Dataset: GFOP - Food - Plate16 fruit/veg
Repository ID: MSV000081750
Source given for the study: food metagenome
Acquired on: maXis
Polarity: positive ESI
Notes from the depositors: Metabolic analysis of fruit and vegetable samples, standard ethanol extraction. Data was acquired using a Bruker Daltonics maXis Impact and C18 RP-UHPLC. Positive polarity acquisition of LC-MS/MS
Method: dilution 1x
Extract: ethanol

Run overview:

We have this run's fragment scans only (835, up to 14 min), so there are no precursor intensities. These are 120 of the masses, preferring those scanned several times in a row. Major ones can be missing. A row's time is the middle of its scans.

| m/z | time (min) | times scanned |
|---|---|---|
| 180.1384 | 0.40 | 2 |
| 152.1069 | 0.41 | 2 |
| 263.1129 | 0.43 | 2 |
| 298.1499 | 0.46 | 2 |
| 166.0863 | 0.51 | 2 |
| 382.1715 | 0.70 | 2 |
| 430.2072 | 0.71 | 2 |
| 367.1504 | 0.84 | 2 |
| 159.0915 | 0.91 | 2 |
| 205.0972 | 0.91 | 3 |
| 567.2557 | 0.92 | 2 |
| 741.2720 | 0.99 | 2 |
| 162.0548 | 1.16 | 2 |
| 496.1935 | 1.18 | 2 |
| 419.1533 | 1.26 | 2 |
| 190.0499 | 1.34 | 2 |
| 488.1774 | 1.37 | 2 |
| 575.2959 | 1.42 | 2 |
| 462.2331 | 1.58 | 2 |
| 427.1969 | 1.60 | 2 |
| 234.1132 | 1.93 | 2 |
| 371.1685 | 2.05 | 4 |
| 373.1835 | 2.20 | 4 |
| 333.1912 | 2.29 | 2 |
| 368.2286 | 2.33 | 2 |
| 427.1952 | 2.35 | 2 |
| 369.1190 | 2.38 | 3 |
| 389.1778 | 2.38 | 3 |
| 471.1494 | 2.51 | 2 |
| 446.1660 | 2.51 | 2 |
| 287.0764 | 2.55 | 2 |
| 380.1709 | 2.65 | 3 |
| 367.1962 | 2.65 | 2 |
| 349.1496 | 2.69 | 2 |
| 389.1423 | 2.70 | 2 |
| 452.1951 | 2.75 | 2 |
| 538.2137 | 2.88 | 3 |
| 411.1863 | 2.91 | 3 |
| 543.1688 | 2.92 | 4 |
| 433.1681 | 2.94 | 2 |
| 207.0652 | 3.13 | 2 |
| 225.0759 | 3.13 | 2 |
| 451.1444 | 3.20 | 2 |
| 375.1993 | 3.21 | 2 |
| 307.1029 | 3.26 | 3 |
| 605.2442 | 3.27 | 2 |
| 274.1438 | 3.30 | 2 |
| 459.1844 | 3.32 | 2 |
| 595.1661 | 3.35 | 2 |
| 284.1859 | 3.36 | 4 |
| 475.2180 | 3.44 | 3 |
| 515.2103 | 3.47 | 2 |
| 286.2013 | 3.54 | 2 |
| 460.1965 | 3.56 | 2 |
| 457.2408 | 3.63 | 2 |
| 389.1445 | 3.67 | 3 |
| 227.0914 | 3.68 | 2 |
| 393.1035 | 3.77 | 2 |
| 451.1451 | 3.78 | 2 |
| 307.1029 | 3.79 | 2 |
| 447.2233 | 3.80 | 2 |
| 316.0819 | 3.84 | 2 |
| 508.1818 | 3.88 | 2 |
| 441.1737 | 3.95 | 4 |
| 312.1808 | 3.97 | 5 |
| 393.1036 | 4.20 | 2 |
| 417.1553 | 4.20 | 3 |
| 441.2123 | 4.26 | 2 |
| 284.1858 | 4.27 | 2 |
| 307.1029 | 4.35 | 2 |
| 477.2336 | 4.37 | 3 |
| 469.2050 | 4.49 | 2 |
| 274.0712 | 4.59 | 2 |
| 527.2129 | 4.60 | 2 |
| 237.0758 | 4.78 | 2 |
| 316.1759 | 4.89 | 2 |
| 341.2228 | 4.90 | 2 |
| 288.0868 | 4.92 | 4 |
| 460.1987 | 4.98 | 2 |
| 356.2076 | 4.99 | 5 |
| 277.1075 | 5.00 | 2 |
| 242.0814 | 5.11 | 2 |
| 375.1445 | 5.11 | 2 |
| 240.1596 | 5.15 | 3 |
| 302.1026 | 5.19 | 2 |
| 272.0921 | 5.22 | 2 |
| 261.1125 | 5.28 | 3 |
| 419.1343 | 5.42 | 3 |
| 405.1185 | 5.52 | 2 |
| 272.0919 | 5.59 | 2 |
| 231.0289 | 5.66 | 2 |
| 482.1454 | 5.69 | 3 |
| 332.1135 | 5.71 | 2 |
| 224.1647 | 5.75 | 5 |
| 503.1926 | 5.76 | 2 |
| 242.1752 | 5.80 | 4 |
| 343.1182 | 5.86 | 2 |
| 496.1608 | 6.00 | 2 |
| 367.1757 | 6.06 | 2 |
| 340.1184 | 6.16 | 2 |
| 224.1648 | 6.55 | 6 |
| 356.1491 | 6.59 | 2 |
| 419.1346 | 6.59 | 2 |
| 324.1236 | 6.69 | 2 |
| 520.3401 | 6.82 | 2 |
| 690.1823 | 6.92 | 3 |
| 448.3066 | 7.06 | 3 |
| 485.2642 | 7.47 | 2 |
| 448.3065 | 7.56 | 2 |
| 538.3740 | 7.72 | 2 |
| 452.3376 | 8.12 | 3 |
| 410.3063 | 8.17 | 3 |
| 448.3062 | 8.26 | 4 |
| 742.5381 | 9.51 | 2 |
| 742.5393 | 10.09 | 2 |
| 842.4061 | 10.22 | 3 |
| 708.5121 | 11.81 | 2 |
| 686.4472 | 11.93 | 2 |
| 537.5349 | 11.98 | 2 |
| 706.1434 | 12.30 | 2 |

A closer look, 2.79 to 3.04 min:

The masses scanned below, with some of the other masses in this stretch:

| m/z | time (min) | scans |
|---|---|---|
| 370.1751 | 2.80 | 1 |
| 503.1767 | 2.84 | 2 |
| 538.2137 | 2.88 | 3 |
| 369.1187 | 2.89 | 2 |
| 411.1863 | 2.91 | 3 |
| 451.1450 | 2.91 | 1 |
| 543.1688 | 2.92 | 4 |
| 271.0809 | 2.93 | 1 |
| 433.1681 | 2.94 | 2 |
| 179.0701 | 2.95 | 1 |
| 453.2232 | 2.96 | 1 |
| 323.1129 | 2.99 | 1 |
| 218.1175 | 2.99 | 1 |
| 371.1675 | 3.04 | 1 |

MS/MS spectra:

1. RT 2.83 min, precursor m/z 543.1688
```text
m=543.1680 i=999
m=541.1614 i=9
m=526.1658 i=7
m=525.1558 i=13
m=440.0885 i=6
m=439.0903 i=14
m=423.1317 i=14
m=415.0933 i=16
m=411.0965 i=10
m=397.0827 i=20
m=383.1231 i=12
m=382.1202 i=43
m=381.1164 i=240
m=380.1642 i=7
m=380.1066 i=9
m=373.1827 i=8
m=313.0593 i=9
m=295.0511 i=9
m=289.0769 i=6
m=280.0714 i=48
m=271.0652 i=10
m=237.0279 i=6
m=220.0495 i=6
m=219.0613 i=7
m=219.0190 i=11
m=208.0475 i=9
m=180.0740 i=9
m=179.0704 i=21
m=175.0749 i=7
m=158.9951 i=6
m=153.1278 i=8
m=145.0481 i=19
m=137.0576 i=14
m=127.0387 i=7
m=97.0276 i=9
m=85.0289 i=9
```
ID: Likely formula C22H32O14 ([M+Na]+, ion C22H32NaO14+). (p = 0.97).
Peak formulas, by exact mass:
- 525.1558 = C22H30NaO13+ loss of H2O
- 381.1164 = C16H22NaO9+
- 271.0652 = C8H15O10+
- 179.0704 = C10H11O3+
- 137.0576 = C6H10NaO2+

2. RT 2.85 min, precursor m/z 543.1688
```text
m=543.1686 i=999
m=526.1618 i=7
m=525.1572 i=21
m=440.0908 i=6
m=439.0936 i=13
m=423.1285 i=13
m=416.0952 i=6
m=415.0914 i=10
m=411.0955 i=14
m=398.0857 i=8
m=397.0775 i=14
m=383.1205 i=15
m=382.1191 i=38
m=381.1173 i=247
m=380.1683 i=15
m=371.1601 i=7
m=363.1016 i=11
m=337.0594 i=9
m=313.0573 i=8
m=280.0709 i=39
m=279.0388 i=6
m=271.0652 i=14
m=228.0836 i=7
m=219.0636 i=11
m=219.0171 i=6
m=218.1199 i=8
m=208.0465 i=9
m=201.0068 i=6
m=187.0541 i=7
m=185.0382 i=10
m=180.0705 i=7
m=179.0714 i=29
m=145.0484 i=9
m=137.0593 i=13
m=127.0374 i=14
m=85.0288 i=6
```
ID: Likely formula C22H32O14 ([M+Na]+, ion C22H32NaO14+). (p = 0.96).
Peak formulas, by exact mass:
- 543.1686 = C22H32NaO14+ (precursor)
- 525.1572 = C22H30NaO13+ loss of H2O
- 423.1285 = C20H23O10+
- 381.1173 = C18H21O9+
- 271.0652 = C8H15O10+
- 137.0593 = C8H9O2+
- 127.0374 = C4H8NaO3+

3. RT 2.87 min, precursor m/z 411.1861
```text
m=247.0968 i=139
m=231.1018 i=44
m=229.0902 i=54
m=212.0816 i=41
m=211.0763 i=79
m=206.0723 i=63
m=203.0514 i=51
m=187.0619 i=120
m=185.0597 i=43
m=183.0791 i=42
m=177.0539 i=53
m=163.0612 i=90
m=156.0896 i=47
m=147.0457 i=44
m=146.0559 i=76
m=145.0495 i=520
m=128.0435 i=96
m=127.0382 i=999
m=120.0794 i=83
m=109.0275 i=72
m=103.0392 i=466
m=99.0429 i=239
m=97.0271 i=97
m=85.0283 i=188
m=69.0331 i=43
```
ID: Likely formula C17H30O11 ([M+H]+, ion C17H31O11+). (p = 0.95).
Candidates for C17H30O11 [M+H]+, with the chance of each:
- CC(O)CC(C)OC1OC(COC(=O)CC(C)(O)CC(=O)O)C(O)C(O)C1O (in silico), p=13%
- other, p=87%
Peak formulas, by exact mass:
- 247.0968 = C14H15O4+
- 231.1018 = C14H15O3+
- 185.0597 = C12H9O2+
- 177.0539 = C10H9O3+
- 145.0495 = C6H9O4+
- 127.0382 = C6H7O3+
- 109.0275 = C6H5O2+
- 103.0392 = C4H7O3+
- 85.0283 = C4H5O2+
- 69.0331 = C4H5O+

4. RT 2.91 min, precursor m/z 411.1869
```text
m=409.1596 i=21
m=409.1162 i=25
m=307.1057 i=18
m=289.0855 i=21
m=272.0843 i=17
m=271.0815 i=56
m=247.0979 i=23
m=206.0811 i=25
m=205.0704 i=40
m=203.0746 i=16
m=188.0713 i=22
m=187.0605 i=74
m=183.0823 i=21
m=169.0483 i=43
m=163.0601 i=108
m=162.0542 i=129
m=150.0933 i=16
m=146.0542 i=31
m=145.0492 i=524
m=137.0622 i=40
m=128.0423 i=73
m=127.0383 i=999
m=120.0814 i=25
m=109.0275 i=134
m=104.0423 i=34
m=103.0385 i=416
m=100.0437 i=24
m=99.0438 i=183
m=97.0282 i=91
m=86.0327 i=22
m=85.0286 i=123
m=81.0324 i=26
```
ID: Likely formula C17H30O11 ([M+H]+, ion C17H31O11+). (p = 0.96). Class: Saccharolipids.
Candidates for C17H30O11 [M+H]+, with the chance of each:
- CC(O)CC(C)OC1OC(COC(=O)CC(C)(O)CC(=O)O)C(O)C(O)C1O (in silico), p=13%
- other, p=87%
Peak formulas, by exact mass:
- 187.0605 = C8H11O5+
- 163.0601 = C6H11O5+
- 145.0492 = C6H9O4+
- 127.0383 = C6H7O3+
- 109.0275 = C6H5O2+
- 103.0385 = C4H7O3+
- 99.0438 = C5H7O2+
- 97.0282 = C5H5O2+
- 85.0286 = C4H5O2+

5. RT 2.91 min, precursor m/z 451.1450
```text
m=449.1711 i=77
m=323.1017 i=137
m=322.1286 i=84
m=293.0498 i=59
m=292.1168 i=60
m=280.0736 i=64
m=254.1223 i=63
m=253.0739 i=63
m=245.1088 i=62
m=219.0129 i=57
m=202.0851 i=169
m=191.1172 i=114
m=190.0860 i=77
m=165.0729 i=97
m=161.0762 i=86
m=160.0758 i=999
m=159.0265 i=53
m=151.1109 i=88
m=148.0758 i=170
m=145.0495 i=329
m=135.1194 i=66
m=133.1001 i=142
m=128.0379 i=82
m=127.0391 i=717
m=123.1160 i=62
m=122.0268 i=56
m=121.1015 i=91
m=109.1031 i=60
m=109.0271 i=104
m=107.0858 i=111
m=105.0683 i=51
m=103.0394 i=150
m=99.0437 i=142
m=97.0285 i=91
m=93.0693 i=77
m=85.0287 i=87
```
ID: Best ion formula, uncertain: C18H27O13+. A better scan would help confirm this.

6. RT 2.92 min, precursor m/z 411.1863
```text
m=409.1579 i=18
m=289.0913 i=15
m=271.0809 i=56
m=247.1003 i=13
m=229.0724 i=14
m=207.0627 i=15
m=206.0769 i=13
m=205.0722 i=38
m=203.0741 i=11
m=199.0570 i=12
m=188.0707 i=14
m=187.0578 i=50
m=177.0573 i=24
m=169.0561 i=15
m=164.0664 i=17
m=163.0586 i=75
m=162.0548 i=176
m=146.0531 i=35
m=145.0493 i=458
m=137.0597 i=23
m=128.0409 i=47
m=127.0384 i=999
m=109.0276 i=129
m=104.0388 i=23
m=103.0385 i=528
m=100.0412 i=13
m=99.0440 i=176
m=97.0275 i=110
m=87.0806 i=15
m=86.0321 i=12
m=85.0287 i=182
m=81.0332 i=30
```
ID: Likely formula C17H30O11 ([M+H]+, ion C17H31O11+). (p = 0.96). Class: Saccharolipids.
Candidates for C17H30O11 [M+H]+, with the chance of each:
- CC(O)CC(C)OC1OC(COC(=O)CC(C)(O)CC(=O)O)C(O)C(O)C1O (in silico), p=13%
- other, p=87%
Peak formulas, by exact mass:
- 145.0493 = C6H9O4+
- 127.0384 = C6H7O3+
- 109.0276 = C6H5O2+
- 103.0385 = C4H7O3+
- 99.0440 = C5H7O2+
- 97.0275 = C5H5O2+
- 85.0287 = C4H5O2+

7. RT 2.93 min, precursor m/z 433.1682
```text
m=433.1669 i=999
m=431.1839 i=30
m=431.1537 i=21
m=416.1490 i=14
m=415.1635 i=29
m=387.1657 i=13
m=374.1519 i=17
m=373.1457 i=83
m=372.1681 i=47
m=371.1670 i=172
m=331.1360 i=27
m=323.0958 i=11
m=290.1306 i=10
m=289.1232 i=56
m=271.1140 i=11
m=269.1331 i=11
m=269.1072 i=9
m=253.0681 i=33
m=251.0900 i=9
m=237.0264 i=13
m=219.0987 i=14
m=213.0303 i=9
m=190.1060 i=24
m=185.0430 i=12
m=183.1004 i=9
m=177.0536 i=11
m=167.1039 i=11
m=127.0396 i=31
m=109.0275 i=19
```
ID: Comes out with scan 3, and together they fit one molecule, C17H30O11, as [M+H]+ there and [M+Na]+ here. So this ion is probably C17H30NaO11+.
Peak formulas, by exact mass:
- 433.1669 = C17H30NaO11+ (precursor)
- 373.1457 = C15H26NaO9+ loss of C2H4O2
- 371.1670 = C16H28NaO8+ loss of CH2O3
- 331.1360 = C13H24NaO8+
- 271.1140 = C11H20NaO6+
- 253.0681 = C10H14NaO6+
- 219.0987 = C11H16NaO3+
- 177.0536 = C10H9O3+
- 167.1039 = C8H16NaO2+
- 127.0396 = C6H7O3+
- 109.0275 = C6H5O2+

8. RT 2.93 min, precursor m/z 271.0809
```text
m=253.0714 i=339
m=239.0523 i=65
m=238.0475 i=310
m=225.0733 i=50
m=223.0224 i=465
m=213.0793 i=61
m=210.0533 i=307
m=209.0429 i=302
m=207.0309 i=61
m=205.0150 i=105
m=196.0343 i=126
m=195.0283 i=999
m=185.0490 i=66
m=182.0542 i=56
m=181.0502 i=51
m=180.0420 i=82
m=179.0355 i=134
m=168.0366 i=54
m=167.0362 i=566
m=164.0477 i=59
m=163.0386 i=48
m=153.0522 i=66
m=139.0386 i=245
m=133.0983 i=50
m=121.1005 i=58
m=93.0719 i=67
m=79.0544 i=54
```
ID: Likely formula C12H14O7 ([M+H]+, ion C12H15O7+).

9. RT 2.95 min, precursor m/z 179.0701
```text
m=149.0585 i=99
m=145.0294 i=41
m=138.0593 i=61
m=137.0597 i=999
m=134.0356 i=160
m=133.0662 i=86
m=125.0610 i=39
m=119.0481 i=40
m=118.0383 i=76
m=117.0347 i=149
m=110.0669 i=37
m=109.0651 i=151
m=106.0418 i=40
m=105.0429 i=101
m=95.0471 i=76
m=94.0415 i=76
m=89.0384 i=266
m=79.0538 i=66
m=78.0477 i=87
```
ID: Best ion formula, uncertain: C10H11O3+. The call may need more than this one scan. (p = 0.84).
Peak formulas, by exact mass:
- 137.0597 = C8H9O2+ loss of C2H2O
- 134.0356 = C8H6O2+•
- 119.0481 = C8H7O+ loss of C2H4O2
- 109.0651 = C7H9O+ loss of C3H2O2
- 89.0384 = C7H5+ loss of C3H6O3
- 79.0538 = C6H7+

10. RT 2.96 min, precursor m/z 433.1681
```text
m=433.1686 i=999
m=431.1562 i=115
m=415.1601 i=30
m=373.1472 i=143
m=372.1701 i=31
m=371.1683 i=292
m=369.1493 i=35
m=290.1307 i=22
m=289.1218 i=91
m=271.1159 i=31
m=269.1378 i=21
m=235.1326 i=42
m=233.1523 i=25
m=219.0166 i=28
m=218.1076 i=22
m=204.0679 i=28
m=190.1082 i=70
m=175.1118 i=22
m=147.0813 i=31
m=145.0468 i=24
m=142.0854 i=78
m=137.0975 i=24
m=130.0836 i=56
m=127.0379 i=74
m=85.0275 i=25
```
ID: Elutes with scan 3, and together they fit one molecule, C17H30O11, as [M+H]+ there and [M+Na]+ here. The ion is then C17H30NaO11+.
Candidates for C17H30O11 [M+Na]+, with the chance of each:
- CC(O)CC(C)OC1OC(COC(=O)CC(C)(O)CC(=O)O)C(O)C(O)C1O (in silico), p=10%
- other, p=90%
Peak formulas, by exact mass:
- 433.1686 = C17H30NaO11+ (precursor)
- 373.1472 = C15H26NaO9+ loss of C2H4O2
- 371.1683 = C16H28NaO8+ loss of CH2O3
- 271.1159 = C11H20NaO6+
- 269.1378 = C14H21O5+
- 235.1326 = C14H19O3+
- 175.1118 = C12H15O+
- 147.0813 = C10H11O+
- 145.0468 = C4H10NaO4+
- 127.0379 = C6H7O3+
- 85.0275 = C4H5O2+

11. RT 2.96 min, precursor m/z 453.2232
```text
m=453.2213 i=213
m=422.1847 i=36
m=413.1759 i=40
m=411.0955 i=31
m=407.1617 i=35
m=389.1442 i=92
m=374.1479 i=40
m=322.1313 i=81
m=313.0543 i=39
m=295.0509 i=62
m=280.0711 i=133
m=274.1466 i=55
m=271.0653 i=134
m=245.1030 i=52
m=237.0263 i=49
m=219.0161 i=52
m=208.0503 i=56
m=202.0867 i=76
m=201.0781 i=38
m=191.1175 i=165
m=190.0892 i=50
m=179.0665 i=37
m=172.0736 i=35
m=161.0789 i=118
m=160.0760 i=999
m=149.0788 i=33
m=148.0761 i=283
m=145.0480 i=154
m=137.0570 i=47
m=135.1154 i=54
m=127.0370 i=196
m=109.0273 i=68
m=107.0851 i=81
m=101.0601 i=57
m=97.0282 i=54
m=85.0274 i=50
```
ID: By mass alone: 107.0851 C8H11+, 101.0601 C5H9O2+, 97.0282 C5H5O2+.

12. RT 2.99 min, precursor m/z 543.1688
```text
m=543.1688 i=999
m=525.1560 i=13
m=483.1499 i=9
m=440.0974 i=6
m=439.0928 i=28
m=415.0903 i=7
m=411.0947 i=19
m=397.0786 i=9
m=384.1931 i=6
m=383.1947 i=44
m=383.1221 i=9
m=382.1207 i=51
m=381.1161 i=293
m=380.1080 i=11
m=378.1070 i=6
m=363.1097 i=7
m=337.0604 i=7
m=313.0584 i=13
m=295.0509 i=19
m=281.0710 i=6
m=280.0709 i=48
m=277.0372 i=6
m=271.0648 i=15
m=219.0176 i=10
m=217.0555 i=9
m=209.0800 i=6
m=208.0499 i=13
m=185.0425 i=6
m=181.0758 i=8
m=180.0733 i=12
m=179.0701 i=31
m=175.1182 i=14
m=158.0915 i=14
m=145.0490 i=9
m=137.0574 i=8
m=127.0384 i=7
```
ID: Likely formula C22H32O14 ([M+Na]+, ion C22H32NaO14+). (p = 0.98).
Peak formulas, by exact mass:
- 543.1688 = C22H32NaO14+ (precursor)
- 525.1560 = C22H30NaO13+ loss of H2O
- 381.1161 = C16H22NaO9+
- 271.0648 = C8H15O10+
- 179.0701 = C10H11O3+

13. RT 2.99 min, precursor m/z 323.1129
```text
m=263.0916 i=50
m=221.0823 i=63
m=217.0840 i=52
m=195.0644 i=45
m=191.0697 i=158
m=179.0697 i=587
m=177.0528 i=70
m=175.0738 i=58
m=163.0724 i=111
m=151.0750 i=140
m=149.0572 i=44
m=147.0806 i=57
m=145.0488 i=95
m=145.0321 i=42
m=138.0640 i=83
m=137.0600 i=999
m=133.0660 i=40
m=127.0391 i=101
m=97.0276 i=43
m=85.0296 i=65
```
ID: Composition C16H19O7+; not identified further. (p = 0.98).
Peak formulas, by exact mass:
- 263.0916 = C14H15O5+ loss of C2H4O2
- 195.0644 = C10H11O4+
- 191.0697 = C11H11O3+
- 179.0697 = C10H11O3+
- 151.0750 = C9H11O2+
- 147.0806 = C10H11O+
- 145.0488 = C6H9O4+
- 137.0600 = C8H9O2+
- 127.0391 = C6H7O3+
- 97.0276 = C5H5O2+

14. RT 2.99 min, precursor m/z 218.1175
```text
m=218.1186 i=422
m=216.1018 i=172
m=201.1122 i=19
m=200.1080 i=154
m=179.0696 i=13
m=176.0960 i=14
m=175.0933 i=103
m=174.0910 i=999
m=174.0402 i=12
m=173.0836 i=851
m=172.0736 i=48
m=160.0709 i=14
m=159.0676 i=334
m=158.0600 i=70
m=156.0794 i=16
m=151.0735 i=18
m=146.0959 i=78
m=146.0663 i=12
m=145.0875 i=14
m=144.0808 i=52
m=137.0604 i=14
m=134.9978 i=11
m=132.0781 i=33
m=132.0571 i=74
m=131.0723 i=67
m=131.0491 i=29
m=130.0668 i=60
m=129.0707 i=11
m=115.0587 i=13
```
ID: Likely formula C13H15NO2 ([M+H]+, ion C13H16NO2+). (p = 0.97).
Candidates for C13H15NO2 [M+H]+, with the chance of each:
- CC(O)Cc1cc(=O)c2ccccc2n1C (in silico), p=16%
- other, p=84%
Peak formulas, by exact mass:
- 218.1186 = C13H16NO2+ (precursor)
- 174.0910 = C11H12NO+ loss of C2H4O
- 173.0836 = C11H11NO+•
- 159.0676 = C10H9NO+•
- 158.0600 = C10H8NO+ loss of C3H8O
- 146.0959 = C10H12N+ loss of C3H4O2
- 144.0808 = C10H10N+ loss of C3H6O2

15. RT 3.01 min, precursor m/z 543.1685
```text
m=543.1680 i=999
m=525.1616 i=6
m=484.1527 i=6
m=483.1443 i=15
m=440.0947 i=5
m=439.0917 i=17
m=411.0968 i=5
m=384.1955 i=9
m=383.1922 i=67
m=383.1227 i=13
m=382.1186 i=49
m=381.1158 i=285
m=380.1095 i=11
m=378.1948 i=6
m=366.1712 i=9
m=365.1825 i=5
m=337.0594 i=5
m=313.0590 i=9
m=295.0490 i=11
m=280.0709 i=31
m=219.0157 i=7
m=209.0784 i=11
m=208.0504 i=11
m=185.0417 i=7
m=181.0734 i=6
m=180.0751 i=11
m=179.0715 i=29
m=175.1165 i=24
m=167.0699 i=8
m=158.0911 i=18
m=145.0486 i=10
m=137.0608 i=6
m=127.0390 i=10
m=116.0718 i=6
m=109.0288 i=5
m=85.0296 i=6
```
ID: Likely formula C22H32O14 ([M+Na]+, ion C22H32NaO14+). (p = 0.97).
Peak formulas, by exact mass:
- 543.1680 = C22H32NaO14+ (precursor)
- 381.1158 = C16H22NaO9+
- 209.0784 = C9H14NaO4+

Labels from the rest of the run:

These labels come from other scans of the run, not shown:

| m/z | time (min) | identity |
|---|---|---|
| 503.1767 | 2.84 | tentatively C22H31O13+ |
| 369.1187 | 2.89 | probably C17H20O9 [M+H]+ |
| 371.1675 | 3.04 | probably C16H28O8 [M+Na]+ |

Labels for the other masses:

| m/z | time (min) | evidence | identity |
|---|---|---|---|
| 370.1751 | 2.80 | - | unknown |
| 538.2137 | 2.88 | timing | probably [M+NH4]+ of the molecule that gives 543.1688 (C22H32O14) |
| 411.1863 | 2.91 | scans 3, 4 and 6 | probably C17H30O11 [M+H]+ |
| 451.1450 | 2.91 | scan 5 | tentatively C18H27O13+ |
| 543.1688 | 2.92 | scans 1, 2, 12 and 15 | probably C22H32O14 [M+Na]+ |
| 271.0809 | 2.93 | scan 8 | probably C12H14O7 [M+H]+ |
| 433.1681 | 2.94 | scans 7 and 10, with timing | probably [M+Na]+ of the molecule that gives 411.1863 (C17H30O11) |
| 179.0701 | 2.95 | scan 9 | tentatively C10H11O3+ |
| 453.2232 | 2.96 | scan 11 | unknown |
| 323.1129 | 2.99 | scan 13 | C16H19O7+ |
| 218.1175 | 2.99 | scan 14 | probably C13H15NO2 [M+H]+ |

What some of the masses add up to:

- At 2.91 min, 2 masses probably come from one molecule, C17H30O11: 411.1863 [M+H]+ and 433.1681 [M+Na]+.
- At 2.92 min, 2 masses probably come from one molecule, C22H32O14: 543.1688 [M+Na]+ and 538.2137 [M+NH4]+.